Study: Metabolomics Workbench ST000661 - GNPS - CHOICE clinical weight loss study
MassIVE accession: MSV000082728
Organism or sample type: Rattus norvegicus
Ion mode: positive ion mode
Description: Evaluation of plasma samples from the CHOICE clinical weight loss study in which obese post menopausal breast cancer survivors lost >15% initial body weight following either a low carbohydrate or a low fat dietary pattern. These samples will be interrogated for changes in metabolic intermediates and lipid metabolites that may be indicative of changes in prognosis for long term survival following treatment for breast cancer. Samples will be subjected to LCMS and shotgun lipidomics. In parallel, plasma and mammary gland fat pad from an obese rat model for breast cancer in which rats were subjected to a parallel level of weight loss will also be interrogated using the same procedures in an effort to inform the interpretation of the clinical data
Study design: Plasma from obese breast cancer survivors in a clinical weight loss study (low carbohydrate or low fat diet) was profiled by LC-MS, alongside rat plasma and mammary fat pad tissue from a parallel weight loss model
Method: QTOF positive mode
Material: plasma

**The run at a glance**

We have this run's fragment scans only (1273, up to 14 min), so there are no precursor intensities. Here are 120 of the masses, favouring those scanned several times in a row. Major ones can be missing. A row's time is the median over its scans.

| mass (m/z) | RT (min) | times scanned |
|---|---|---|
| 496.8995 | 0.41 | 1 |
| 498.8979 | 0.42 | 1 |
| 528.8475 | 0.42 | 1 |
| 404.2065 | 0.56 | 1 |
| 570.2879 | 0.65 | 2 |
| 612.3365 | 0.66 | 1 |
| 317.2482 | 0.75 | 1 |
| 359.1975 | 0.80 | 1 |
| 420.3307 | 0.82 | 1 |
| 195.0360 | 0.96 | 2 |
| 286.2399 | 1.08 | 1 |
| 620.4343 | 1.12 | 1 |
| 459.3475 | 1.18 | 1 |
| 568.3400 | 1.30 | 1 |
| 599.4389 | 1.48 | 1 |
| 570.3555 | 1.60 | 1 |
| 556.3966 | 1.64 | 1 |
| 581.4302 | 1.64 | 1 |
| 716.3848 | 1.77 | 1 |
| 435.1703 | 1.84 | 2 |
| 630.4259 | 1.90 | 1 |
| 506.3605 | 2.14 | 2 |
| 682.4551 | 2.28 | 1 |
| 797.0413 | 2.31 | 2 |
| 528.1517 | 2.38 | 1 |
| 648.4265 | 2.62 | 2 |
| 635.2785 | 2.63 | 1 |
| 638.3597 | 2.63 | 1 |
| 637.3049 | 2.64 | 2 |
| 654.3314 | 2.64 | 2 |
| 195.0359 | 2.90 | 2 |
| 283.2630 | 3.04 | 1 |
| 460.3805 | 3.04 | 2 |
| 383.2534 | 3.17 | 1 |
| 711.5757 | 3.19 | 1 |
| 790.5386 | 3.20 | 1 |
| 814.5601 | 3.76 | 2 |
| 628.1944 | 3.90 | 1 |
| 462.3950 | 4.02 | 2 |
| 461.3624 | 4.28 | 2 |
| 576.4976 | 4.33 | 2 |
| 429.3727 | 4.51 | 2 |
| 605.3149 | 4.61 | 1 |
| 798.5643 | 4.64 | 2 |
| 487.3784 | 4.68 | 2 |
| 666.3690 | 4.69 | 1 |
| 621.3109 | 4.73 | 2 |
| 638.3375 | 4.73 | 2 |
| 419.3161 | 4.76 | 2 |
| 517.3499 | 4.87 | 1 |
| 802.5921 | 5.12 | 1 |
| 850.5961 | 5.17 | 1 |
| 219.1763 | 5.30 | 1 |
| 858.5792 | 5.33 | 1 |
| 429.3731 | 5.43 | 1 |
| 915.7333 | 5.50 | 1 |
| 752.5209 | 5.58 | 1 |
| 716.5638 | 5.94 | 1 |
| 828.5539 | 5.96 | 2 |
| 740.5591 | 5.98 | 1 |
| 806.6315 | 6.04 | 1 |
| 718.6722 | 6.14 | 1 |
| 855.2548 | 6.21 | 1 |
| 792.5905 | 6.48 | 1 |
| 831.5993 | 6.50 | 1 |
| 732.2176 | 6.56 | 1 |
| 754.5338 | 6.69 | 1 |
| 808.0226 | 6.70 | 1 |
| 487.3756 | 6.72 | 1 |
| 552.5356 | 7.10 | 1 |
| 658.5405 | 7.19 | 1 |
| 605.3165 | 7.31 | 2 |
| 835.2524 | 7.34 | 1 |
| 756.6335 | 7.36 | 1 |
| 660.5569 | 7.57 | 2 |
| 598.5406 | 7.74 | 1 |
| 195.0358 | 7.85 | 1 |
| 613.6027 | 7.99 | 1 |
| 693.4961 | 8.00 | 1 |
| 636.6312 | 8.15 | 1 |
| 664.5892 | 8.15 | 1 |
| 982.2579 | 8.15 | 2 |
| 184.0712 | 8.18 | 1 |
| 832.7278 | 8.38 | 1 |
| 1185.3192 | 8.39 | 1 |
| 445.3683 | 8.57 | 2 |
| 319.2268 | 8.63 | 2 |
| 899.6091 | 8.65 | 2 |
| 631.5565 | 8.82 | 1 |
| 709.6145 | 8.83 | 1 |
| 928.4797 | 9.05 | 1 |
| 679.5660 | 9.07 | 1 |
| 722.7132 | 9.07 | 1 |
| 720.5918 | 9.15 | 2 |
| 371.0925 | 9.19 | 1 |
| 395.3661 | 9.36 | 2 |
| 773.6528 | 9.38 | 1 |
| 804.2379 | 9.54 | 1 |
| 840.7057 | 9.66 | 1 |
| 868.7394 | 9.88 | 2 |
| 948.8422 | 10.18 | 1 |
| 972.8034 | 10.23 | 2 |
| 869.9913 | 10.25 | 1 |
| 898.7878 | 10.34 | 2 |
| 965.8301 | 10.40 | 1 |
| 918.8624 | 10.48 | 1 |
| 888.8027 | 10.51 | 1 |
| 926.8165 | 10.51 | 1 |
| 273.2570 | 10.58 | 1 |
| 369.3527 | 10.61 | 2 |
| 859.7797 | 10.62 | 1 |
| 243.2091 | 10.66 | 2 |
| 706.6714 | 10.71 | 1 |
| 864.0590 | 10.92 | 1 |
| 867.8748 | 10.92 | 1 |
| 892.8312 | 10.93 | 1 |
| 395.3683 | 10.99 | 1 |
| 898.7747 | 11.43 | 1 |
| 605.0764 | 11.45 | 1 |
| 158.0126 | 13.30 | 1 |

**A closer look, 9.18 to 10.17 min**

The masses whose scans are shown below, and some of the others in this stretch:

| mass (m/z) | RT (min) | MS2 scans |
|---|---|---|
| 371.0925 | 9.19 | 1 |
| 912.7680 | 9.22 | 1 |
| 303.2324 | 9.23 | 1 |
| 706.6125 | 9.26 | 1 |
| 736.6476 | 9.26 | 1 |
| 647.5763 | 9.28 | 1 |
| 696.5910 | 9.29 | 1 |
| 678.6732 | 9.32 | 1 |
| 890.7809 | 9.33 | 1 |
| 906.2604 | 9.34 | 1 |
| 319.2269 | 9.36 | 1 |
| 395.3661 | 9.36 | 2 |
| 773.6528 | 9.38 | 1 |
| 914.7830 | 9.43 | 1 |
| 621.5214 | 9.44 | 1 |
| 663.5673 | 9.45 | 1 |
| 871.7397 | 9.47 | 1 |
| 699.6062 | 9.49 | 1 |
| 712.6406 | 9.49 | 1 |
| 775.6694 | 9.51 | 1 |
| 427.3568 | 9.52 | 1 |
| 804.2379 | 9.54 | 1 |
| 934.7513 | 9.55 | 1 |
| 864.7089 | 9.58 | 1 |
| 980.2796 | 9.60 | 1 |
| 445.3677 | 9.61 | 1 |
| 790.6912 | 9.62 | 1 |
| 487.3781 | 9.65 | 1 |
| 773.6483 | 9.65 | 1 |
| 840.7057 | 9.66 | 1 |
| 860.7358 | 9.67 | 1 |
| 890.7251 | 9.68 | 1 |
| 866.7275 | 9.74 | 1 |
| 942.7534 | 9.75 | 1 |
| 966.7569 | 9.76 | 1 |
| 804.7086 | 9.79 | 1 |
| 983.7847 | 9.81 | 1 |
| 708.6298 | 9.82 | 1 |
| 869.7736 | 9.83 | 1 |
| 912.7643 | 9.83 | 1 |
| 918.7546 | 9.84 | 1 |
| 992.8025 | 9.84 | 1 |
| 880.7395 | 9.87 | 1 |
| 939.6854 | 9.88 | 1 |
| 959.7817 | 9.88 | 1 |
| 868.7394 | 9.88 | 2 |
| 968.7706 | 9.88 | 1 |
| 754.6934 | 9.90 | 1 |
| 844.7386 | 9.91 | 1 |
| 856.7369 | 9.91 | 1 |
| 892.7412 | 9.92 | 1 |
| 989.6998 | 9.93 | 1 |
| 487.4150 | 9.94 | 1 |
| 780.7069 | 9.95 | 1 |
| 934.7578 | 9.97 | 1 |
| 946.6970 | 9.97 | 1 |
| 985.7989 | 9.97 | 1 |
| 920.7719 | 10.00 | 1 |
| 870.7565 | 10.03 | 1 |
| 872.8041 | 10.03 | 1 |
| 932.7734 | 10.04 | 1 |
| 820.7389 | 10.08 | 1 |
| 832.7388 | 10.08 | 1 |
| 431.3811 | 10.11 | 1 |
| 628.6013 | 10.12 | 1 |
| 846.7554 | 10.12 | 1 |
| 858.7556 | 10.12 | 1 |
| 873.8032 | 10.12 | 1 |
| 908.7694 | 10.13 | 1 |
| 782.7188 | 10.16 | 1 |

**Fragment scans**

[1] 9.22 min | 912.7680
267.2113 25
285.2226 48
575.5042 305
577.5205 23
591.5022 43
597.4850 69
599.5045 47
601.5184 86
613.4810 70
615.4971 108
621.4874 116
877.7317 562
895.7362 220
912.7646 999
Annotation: Tentative composition C57H102NO7+.
Peak formulas, by exact mass:
267.2113 = C20H27+
285.2226 = C20H29O+
575.5042 = C37H67O4+
577.5205 = C37H69O4+
599.5045 = C39H67O4+
601.5184 = C39H69O4+
613.4810 = C39H65O5+
615.4971 = C39H67O5+
877.7317 = C57H97O6+
895.7362 = C57H99O7+
912.7646 = C57H102NO7+ (precursor)

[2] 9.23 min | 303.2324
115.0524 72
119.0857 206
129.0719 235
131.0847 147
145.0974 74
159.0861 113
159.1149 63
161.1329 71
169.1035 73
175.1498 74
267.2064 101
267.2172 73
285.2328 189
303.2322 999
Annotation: The ion is C20H31O2+.

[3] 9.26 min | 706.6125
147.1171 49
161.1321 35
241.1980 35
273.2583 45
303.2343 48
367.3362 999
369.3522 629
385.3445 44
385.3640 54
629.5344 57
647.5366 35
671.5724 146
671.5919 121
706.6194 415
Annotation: [M+NH4]+ of CE 20:4;O, C47H76O3. This scan alone may not settle the call. Estimated probability 0.91.
Peak formulas, by exact mass:
147.1171 = C11H15+
273.2583 = C20H33+
367.3362 = C27H43+
369.3522 = C27H45+
706.6194 = C47H80NO3+ (precursor)

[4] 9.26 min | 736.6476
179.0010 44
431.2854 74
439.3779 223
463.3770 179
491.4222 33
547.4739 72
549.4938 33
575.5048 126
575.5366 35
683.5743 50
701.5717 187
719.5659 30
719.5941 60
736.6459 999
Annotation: [M+NH4]+ of TG 42:2, C45H82O6 (rule-based lipid annotation). Sum composition; the individual chains are not resolved.
Peak formulas, by exact mass:
439.3779 = C27H51O4+
463.3770 = C29H51O4+
547.4739 = C35H63O4+
575.5048 = C37H67O4+
736.6459 = C45H86NO6+ (precursor)

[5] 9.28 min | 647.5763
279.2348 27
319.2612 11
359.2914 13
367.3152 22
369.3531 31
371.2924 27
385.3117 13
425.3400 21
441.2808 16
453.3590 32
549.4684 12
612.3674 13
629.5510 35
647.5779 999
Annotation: Tentative composition C45H75O2+.

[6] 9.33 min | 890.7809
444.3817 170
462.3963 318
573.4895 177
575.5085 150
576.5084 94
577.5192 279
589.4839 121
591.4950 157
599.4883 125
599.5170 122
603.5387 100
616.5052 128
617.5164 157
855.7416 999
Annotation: Tentative composition C55H104NO7+. Estimated probability 0.52.
Peak formulas, by exact mass:
462.3963 = C29H52NO3+
573.4895 = C37H65O4+
577.5192 = C37H69O4+
589.4839 = C37H65O5+
599.4883 = C35H67O7+
616.5052 = C39H68O5+•
617.5164 = C39H69O5+
855.7416 = C55H99O6+

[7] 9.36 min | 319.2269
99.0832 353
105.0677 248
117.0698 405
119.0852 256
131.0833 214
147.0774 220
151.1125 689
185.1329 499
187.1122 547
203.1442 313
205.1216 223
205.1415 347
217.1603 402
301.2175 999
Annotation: Candidate ion formulas, none certain: C20H31O3+, score 0.94. If C20H31O3+: fragment formulas: 301.2175 C20H29O2+, 205.1216 C13H17O2+, 203.1442 C14H19O+, 187.1122 C13H15O+, 185.1329 C14H17+, 151.1125 C10H15O+, 119.0852 C9H11+, 117.0698 C9H9+. Mass differences fit H2O to 301.2175.

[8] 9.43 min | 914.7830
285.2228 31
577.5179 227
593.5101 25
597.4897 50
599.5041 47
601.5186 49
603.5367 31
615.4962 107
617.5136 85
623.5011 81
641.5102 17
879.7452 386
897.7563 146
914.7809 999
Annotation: Tentative composition C57H104NO7+.
Peak formulas, by exact mass:
285.2228 = C20H29O+
577.5179 = C37H69O4+
597.4897 = C39H65O4+
599.5041 = C39H67O4+
601.5186 = C39H69O4+
603.5367 = C39H71O4+
615.4962 = C39H67O5+
617.5136 = C39H69O5+
879.7452 = C57H99O6+
897.7563 = C57H101O7+
914.7809 = C57H104NO7+ (precursor)

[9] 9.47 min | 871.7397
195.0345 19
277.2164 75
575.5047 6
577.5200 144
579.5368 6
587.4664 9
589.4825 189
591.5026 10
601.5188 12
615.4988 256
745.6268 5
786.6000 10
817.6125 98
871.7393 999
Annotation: Tentative composition C55H99O7+.
Peak formulas, by exact mass:
277.2164 = C18H29O2+
577.5200 = C37H69O4+
589.4825 = C37H65O5+
601.5188 = C39H69O4+
615.4988 = C39H67O5+
871.7393 = C55H99O7+ (precursor)

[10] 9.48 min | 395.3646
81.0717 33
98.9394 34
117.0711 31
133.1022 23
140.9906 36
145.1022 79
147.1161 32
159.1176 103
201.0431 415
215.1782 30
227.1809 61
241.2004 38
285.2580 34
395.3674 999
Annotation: Low-mass fragments fit 159.1176 C12H15+.

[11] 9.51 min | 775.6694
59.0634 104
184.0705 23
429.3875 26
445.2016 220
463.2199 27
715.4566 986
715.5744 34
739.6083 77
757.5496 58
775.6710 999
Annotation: Tentative composition C44H92N2O6P+. This scan alone may not settle the call.

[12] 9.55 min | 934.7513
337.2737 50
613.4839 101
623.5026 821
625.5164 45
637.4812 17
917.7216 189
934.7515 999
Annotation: Likely formula C59H96O7 ([M+NH4]+, ion C59H100NO7+). Estimated probability 0.87. Class: Glycerolipids.
Peak formulas, by exact mass:
337.2737 = C21H37O3+
613.4839 = C39H65O5+
623.5026 = C41H67O4+
917.7216 = C59H97O7+
934.7515 = C59H100NO7+ (precursor)

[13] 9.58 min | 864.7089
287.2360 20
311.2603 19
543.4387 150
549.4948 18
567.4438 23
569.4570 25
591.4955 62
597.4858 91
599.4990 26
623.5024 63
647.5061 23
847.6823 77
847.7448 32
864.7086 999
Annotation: Lipid: TG 52:8 (C55H90O6, [M+NH4]+). Only the total of carbons and double bonds is known.
Peak formulas, by exact mass:
287.2360 = C20H31O+
311.2603 = C22H33N+•
543.4387 = C35H59O4+
567.4438 = C37H59O4+
569.4570 = C37H61O4+
597.4858 = C39H65O4+
623.5024 = C41H67O4+
647.5061 = C43H67O4+
847.6823 = C55H91O6+
864.7086 = C55H94NO6+ (precursor)

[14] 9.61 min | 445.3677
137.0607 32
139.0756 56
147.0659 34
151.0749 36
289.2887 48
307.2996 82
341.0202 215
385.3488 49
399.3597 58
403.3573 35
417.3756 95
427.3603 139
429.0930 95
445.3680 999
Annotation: Likely siloxane background ion. Estimated probability 0.95.

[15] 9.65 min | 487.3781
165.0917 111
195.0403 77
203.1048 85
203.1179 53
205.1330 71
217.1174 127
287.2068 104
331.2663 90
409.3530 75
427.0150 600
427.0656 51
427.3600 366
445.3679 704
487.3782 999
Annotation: Tentative composition C31H51O4+. This scan alone may not settle the call.

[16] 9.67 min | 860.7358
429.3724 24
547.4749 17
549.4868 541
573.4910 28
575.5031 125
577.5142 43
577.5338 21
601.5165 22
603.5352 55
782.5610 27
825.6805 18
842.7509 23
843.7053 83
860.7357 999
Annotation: Tentative composition C53H98NO7+.
Peak formulas, by exact mass:
429.3724 = C29H49O2+
549.4868 = C35H65O4+
573.4910 = C37H65O4+
575.5031 = C37H67O4+
603.5352 = C39H71O4+
843.7053 = C53H95O7+
860.7357 = C53H98NO7+ (precursor)

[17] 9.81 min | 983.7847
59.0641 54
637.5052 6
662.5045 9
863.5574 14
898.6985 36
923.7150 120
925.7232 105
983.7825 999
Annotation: Tentative composition C63H103N2O6+. This ion alone may not settle the call.

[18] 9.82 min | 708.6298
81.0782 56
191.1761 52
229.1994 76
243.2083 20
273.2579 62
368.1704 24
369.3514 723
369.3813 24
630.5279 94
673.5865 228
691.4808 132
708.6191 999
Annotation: Likely formula C47H78O3 ([M+NH4]+, ion C47H82NO3+). Estimated probability 0.73. Class: Steroids and steroid derivatives.
Peak formulas, by exact mass:
273.2579 = C20H33+
369.3514 = C27H45+

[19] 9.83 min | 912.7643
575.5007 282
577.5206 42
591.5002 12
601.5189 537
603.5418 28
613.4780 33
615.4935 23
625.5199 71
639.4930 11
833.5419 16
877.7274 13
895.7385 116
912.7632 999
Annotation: Tentative composition C57H102NO7+.
Peak formulas, by exact mass:
577.5206 = C37H69O4+
601.5189 = C39H69O4+
625.5199 = C41H69O4+
895.7385 = C57H99O7+
912.7632 = C57H102NO7+ (precursor)

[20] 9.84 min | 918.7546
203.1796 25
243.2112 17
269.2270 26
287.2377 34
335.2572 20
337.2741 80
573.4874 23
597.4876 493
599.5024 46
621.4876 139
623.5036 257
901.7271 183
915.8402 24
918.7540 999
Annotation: triacylglycerol; TG 56:9; C59H96O6; [M+NH4]+. Sum composition; the individual chains are not resolved.
Peak formulas, by exact mass:
203.1796 = C15H23+
269.2270 = C20H29+
287.2377 = C20H31O+
335.2572 = C21H35O3+
337.2741 = C21H37O3+
573.4874 = C37H65O4+
597.4876 = C39H65O4+
599.5024 = C39H67O4+
621.4876 = C41H65O4+
623.5036 = C41H67O4+
901.7271 = C59H97O6+
918.7540 = C59H100NO6+ (precursor)

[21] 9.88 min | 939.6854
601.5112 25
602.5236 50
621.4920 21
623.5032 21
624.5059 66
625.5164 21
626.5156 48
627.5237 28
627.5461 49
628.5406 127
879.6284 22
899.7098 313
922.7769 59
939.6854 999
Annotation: Comes out with scan 20, and the two masses fit one molecule, C59H96O6, as [M+NH4]+ there and [M+K]+ here. The ion is then C59H96KO6+.
Peak formulas, by exact mass:
601.5112 = C41H70K+
624.5059 = C43H69K+•
625.5164 = C36H74KO5+
627.5461 = C40H76KO2+
628.5406 = C41H72O4+•
879.6284 = C56H88KO5+
899.7098 = C59H95O6+
939.6854 = C59H96KO6+ (precursor)

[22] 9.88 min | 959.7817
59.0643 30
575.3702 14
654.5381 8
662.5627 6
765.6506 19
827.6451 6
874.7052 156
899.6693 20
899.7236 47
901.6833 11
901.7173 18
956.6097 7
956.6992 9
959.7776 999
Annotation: Tentative composition C61H103N2O6+. This ion alone may not settle the call. Estimated probability 0.71.
Peak formulas, by exact mass:
765.6506 = C49H85N2O4+
899.7236 = C58H95N2O5+
901.7173 = C58H95NO6+•
959.7776 = C61H103N2O6+ (precursor)

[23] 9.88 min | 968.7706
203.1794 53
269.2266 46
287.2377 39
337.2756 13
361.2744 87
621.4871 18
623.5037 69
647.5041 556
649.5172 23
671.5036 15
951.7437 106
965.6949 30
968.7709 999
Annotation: Lipid: TG 60:12 (C63H98O6, [M+NH4]+).
Peak formulas, by exact mass:
203.1794 = C15H23+
269.2266 = C20H29+
287.2377 = C20H31O+
361.2744 = C23H37O3+
623.5037 = C41H67O4+
647.5041 = C43H67O4+
649.5172 = C43H69O4+
951.7437 = C63H99O6+
968.7709 = C63H102NO6+ (precursor)

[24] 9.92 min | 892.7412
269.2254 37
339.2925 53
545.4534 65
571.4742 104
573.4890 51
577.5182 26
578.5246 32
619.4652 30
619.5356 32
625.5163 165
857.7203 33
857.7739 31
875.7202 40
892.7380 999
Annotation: The ion is C57H98NO6+.

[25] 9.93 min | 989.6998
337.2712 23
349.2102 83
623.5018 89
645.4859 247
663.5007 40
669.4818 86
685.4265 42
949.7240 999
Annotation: Elutes with scan 23, and the two masses fit one molecule, C63H98O6, as [M+NH4]+ there and [M+K]+ here. The ion is then C63H98KO6+.

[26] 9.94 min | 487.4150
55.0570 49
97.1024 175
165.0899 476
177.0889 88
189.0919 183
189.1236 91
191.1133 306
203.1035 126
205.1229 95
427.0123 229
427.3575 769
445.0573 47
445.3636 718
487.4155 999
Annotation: Tentative composition C32H55O3+. This scan alone may not settle the call.

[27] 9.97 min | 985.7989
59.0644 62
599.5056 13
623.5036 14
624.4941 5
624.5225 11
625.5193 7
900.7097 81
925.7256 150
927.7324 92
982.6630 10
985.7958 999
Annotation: Tentative composition C63H105N2O6+. This ion alone may not settle the call. Estimated probability 0.63.
Peak formulas, by exact mass:
599.5056 = C39H67O4+
623.5036 = C41H67O4+
624.5225 = C37H70NO6+
625.5193 = C41H69O4+
900.7097 = C58H94NO6+
925.7256 = C61H97O6+
927.7324 = C60H97NO6+•
985.7958 = C63H105N2O6+ (precursor)

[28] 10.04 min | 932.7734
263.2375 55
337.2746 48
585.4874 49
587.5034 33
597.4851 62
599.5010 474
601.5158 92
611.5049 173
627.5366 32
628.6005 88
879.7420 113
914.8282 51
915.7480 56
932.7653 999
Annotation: Level 3: TG 57:9 | C60H98O6 | [M+NH4]+. Sum composition; the individual chains are not resolved.
Peak formulas, by exact mass:
263.2375 = C18H31O+
337.2746 = C21H37O3+
585.4874 = C38H65O4+
587.5034 = C38H67O4+
611.5049 = C40H67O4+
627.5366 = C41H71O4+
879.7420 = C57H99O6+
915.7480 = C60H99O6+
932.7653 = C60H102NO6+ (precursor)

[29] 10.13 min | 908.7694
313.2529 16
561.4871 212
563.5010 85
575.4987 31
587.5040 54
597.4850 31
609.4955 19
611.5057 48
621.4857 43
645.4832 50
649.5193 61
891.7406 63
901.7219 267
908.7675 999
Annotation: Lipid: TG 55:7 (C58H98O6, [M+NH4]+).
Peak formulas, by exact mass:
313.2529 = C22H33O+
561.4871 = C36H65O4+
587.5040 = C38H67O4+
611.5057 = C40H67O4+
621.4857 = C41H65O4+
649.5193 = C43H69O4+
891.7406 = C58H99O6+
908.7675 = C58H102NO6+ (precursor)

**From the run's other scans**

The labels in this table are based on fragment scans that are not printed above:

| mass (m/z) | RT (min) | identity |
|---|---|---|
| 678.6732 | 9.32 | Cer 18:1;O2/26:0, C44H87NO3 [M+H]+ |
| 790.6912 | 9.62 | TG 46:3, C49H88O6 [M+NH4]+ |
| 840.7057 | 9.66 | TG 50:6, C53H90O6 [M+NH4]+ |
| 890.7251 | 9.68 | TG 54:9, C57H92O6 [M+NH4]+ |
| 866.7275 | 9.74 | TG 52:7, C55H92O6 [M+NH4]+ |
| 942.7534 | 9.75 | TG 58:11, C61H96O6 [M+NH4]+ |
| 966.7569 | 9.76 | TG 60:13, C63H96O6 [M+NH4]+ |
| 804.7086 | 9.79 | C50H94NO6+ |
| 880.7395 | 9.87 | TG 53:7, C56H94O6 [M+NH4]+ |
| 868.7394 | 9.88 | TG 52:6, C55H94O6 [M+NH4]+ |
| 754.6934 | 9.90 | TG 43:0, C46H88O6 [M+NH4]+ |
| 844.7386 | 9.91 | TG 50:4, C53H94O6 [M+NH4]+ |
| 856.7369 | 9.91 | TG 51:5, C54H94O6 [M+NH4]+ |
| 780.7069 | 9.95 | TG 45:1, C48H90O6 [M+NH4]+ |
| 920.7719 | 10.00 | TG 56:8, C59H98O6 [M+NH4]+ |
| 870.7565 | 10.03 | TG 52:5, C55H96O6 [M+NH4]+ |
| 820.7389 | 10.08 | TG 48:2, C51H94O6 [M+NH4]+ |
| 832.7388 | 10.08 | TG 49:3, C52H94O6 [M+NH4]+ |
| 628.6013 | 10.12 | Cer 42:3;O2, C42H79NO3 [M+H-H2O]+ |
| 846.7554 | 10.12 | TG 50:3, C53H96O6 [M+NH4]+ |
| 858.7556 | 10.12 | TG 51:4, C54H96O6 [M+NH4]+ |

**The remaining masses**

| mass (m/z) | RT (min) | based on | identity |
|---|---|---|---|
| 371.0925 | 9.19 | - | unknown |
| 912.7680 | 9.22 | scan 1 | tentatively C57H102NO7+ |
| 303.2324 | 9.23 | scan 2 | probably C20H31O2+ |
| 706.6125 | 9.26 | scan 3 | likely CE 20:4;O, C47H76O3 [M+NH4]+ |
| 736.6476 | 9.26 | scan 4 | TG 42:2, C45H82O6 [M+NH4]+ |
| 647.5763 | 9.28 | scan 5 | tentatively C45H75O2+ |
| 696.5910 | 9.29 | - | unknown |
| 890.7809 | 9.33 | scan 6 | tentatively C55H104NO7+ |
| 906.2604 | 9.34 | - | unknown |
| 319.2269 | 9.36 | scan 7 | unknown |
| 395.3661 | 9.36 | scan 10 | unknown |
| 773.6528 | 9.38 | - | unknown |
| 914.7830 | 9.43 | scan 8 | tentatively C57H104NO7+ |
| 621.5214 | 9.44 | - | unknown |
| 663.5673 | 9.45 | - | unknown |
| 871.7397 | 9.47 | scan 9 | tentatively C55H99O7+ |
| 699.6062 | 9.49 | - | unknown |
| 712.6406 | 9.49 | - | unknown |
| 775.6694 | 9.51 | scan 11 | tentatively C44H92N2O6P+ |
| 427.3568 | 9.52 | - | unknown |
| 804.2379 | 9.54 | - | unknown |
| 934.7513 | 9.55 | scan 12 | probably C59H96O7 [M+NH4]+ |
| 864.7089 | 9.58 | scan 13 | TG 52:8, C55H90O6 [M+NH4]+ |
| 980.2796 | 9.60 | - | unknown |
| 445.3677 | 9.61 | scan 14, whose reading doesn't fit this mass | unknown |
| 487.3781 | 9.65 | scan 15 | tentatively C31H51O4+ |
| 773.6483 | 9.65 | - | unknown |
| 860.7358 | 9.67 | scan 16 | tentatively C53H98NO7+ |
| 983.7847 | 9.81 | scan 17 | tentatively C63H103N2O6+ |
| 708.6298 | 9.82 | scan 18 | probably C47H78O3 [M+NH4]+ |
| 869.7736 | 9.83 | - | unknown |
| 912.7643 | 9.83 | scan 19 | tentatively C57H102NO7+ |
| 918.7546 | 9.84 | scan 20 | TG 56:9, C59H96O6 [M+NH4]+ |
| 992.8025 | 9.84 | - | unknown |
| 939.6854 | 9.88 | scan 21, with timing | probably [M+K]+ of the molecule that gives 918.7546 (TG 56:9) |
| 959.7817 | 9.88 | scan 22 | tentatively C61H103N2O6+ |
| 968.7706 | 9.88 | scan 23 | TG 60:12, C63H98O6 [M+NH4]+ |
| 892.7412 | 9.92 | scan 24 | probably C57H98NO6+ |
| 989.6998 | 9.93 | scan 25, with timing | probably [M+K]+ of the molecule that gives 968.7706 (TG 60:12) |
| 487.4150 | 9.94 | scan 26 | tentatively C32H55O3+ |
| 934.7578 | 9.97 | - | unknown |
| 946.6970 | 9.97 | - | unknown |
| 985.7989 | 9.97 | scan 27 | tentatively C63H105N2O6+ |
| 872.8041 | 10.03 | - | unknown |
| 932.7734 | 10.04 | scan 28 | TG 57:9, C60H98O6 [M+NH4]+ |
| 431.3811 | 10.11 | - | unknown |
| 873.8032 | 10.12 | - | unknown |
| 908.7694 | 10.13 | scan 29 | TG 55:7, C58H98O6 [M+NH4]+ |
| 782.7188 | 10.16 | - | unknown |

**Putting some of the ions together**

- At 9.84 min, 2 masses probably come from one molecule, TG 56:9 (C59H96O6): 918.7546 [M+NH4]+ and 939.6854 [M+K]+.
- At 9.88 min, 2 masses probably come from one molecule, TG 60:12 (C63H98O6): 968.7706 [M+NH4]+ and 989.6998 [M+K]+.